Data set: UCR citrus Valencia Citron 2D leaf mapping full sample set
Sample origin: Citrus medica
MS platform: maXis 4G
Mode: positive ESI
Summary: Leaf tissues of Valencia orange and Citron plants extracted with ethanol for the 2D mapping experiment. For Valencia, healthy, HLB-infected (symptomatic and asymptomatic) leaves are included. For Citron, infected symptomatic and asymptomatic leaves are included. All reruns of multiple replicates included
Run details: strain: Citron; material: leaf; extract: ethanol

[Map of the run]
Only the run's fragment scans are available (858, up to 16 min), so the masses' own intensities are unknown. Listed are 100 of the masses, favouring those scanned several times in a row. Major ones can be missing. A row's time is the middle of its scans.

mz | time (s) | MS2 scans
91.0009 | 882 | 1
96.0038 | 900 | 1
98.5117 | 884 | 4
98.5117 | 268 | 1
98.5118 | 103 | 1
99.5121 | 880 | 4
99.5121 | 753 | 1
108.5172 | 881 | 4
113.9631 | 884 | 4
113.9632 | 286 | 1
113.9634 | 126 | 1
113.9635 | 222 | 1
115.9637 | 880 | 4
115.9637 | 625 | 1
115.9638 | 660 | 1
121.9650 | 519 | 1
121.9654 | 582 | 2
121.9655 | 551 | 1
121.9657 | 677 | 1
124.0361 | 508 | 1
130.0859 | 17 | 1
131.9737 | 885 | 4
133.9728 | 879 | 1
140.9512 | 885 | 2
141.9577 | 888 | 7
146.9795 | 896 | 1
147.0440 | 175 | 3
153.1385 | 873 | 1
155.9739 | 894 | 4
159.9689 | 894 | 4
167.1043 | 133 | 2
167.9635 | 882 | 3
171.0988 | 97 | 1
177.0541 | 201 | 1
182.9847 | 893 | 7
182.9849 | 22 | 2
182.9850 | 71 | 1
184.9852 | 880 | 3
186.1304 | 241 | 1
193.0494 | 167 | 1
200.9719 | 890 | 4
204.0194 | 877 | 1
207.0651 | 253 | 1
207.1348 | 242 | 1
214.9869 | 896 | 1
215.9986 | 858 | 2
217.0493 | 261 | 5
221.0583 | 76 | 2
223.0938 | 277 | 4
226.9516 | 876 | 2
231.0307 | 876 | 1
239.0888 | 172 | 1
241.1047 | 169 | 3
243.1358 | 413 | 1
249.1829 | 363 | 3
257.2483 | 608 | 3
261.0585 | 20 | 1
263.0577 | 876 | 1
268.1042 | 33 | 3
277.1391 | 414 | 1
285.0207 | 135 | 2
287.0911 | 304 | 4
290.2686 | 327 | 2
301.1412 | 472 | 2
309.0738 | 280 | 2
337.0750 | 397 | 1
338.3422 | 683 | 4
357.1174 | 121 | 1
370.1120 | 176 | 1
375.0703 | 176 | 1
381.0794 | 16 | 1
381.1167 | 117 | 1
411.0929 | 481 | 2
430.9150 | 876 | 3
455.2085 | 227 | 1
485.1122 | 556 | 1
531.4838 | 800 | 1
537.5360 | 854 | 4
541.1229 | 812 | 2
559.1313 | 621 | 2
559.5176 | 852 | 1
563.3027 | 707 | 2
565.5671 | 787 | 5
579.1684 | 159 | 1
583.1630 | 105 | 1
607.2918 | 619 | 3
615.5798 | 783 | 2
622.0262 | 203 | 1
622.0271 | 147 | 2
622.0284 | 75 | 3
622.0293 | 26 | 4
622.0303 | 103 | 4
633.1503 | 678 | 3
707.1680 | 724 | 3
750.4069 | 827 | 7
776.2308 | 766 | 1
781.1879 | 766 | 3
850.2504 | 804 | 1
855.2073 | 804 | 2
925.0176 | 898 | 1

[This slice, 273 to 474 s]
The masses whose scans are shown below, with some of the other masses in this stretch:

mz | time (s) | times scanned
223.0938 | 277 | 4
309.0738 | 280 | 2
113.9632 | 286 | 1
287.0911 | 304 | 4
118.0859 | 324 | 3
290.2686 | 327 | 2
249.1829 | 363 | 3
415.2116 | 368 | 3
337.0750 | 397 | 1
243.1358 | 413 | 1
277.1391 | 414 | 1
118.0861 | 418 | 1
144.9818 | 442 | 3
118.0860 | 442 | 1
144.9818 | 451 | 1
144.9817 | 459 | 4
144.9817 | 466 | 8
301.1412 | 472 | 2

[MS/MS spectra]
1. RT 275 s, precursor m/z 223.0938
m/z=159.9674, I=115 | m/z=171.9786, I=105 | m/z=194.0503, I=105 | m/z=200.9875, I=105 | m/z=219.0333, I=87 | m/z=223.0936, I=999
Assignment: Ion formula C10H16NaO4+; adduct and structure open. This ion alone may not settle the call.

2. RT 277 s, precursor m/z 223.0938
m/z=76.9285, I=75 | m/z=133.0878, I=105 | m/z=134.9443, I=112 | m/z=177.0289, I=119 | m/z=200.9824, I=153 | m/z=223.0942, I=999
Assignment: Ion formula probably C10H16NaO4+.

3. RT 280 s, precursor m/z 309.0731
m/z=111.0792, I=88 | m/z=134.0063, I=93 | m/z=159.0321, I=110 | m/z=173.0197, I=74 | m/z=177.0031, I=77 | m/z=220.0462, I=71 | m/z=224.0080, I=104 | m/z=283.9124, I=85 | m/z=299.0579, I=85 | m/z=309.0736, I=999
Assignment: Ion formula probably C16H14NaO5+. This scan alone may not settle the call.

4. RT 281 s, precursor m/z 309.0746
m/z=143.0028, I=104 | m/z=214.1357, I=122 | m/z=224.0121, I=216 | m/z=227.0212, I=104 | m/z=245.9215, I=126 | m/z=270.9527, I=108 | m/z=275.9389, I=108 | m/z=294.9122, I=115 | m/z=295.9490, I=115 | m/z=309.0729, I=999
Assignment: Ion formula probably C16H14NaO5+. This scan alone may not settle the call.

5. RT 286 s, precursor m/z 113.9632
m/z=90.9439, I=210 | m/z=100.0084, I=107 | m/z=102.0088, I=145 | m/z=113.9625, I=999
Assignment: Probably not a sample metabolite as such: iron adduct ion, FeC2H4NO+. This scan alone may not settle the call. Estimated probability 0.94.

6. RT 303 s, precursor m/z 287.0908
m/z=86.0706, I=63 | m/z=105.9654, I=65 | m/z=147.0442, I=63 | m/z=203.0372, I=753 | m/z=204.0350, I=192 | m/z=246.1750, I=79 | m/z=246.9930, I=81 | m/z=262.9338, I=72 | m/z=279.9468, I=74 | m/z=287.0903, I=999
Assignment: Likely formula C16H14O5 ([M+H]+, ion C16H15O5+).

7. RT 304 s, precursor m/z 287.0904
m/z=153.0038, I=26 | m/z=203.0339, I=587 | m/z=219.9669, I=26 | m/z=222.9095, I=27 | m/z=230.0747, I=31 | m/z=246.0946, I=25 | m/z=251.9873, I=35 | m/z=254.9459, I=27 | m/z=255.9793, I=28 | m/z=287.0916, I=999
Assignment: Likely formula C16H14O5 ([M+H]+, ion C16H15O5+). Estimated probability 0.90. Class: Coumarins and derivatives. This scan alone may not settle the call.
Annotated peaks:
- 287.0916 = precursor
- 203.0339 = C11H7O4+
Possible structures for C16H14O5 [M+H]+ (probability):
- 0.27 Oxypeucedanin, CC1(C)OC1COc1c2ccoc2cc2oc(=O)ccc12
- 0.06 Pabulenol, C=C(C)C(O)COc1c2ccoc2cc2oc(=O)ccc12
- 0.67 something else

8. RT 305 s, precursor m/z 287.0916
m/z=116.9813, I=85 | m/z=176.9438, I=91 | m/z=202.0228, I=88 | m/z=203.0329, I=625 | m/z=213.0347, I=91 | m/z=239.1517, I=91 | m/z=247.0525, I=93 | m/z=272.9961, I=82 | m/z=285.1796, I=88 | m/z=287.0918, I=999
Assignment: Ion formula C16H15O5+; adduct and structure open. This scan alone may not settle the call.

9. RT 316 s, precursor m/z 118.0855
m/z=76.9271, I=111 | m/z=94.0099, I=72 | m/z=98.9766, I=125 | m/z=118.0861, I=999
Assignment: Ion formula probably C5H12NO2+.

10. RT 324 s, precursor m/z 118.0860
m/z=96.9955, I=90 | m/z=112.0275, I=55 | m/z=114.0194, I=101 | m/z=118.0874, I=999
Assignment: Ion formula C5H12NO2+; adduct and structure open.

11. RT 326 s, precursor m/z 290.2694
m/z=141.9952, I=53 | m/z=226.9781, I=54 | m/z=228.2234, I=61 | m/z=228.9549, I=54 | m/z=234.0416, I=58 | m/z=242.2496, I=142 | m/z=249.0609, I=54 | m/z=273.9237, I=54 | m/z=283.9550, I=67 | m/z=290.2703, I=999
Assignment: Ion formula probably C16H36NO3+.

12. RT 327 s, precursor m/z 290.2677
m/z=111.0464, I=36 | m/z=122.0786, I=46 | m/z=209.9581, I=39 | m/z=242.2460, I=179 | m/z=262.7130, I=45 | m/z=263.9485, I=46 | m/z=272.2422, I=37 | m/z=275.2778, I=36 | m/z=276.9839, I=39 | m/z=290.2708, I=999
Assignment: Ion formula probably C16H36NO3+. This scan alone may not settle the call.

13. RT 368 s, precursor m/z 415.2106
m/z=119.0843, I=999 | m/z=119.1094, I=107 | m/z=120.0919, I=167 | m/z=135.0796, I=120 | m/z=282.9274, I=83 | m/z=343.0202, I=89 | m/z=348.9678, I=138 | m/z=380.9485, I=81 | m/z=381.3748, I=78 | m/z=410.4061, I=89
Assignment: Ion formula probably C24H31O6+. Estimated probability 0.53.
Annotated peaks:
- 135.0796 = C9H11O+
- 119.0843 = C9H11+

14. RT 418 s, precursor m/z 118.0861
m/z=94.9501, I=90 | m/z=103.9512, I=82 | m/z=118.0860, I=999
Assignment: Ion formula C5H12NO2+; adduct and structure open. This scan alone may not settle the call.

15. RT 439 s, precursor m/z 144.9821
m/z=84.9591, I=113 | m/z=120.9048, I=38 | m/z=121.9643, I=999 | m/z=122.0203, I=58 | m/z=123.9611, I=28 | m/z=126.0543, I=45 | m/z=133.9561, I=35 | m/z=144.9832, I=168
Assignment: Reads as inorganic or metal-containing ion. Estimated probability 0.80.

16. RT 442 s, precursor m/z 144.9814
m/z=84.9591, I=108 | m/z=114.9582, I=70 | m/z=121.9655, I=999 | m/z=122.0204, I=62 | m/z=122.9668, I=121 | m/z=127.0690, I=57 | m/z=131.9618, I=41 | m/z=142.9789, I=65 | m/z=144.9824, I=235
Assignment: Reads as inorganic or metal-containing ion. Estimated probability 0.80.

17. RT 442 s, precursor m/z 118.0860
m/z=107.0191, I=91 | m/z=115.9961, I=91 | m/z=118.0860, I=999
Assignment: Ion formula probably C5H12NO2+. This scan alone may not settle the call.

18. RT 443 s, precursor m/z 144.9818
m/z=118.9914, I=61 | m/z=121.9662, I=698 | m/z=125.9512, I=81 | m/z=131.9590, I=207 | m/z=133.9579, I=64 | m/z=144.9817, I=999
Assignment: Reads as inorganic or metal-containing ion. Estimated probability 0.80.

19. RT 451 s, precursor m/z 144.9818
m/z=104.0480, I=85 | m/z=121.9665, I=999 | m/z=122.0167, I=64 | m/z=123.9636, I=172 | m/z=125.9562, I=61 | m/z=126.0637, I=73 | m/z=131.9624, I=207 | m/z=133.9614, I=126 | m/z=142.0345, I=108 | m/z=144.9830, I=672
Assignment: Reads as inorganic or metal-containing ion. Estimated probability 0.80.

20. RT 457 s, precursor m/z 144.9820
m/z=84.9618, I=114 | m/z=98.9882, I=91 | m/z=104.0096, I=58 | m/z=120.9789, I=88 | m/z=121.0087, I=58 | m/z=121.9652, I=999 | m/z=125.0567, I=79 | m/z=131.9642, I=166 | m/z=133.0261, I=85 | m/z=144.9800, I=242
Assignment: Reads as inorganic or metal-containing ion. Estimated probability 0.80.

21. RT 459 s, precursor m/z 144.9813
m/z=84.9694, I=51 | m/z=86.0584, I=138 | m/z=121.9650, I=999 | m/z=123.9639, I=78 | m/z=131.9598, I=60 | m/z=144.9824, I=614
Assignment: Ion formula probably C2H7ClO3P+. Some main peaks are unassigned, so the spectrum may be mixed.

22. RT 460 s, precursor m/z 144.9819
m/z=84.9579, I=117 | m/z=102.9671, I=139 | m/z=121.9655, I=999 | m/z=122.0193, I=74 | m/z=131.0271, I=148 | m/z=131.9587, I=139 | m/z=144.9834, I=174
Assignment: Ion formula probably C5H2N2NaS+. This scan alone may not settle the call. Some main peaks are unassigned, so the spectrum may be mixed.

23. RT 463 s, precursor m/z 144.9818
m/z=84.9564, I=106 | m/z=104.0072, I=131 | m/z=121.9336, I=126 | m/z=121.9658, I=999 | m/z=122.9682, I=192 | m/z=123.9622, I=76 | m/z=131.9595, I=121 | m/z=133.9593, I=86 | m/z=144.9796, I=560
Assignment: Reads as inorganic or metal-containing ion. Estimated probability 0.80.

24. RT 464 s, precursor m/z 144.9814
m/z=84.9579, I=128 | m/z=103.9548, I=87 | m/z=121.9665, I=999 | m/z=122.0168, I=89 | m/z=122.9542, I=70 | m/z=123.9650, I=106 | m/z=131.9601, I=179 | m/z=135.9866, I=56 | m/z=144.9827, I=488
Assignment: Reads as inorganic or metal-containing ion. Estimated probability 0.80.

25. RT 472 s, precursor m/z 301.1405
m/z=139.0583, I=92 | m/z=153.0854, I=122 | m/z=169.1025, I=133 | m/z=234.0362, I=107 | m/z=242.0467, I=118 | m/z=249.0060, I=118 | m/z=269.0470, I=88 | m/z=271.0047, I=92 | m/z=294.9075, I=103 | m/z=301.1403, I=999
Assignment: Ion formula probably C16H22NaO4+. This scan alone may not settle the call.

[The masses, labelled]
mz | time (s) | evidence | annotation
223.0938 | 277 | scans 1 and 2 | probably C10H16NaO4+
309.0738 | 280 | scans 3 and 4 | tentatively C16H14NaO5+
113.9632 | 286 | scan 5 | probably an iron adduct ion
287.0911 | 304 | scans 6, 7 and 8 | probably C16H14O5 [M+H]+
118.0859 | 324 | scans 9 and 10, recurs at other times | tentatively C5H12NO2+ (perhaps background, or a peak's tail)
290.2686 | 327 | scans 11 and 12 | tentatively C16H36NO3+
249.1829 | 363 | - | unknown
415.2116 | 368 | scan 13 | tentatively C24H31O6+
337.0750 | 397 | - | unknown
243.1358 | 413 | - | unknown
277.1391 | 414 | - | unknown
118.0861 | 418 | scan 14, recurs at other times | probably C5H12NO2+ (perhaps background, or a peak's tail)
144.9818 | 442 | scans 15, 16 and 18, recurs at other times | probably an inorganic or metal-containing ion (perhaps background, or a peak's tail)
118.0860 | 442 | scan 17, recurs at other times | tentatively C5H12NO2+ (perhaps background, or a peak's tail)
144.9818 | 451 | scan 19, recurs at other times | probably an inorganic or metal-containing ion (perhaps background, or a peak's tail)
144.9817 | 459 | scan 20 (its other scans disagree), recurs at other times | probably an inorganic or metal-containing ion (perhaps background, or a peak's tail)
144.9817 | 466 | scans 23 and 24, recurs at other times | probably an inorganic or metal-containing ion (perhaps background, or a peak's tail)
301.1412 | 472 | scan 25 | tentatively C16H22NaO4+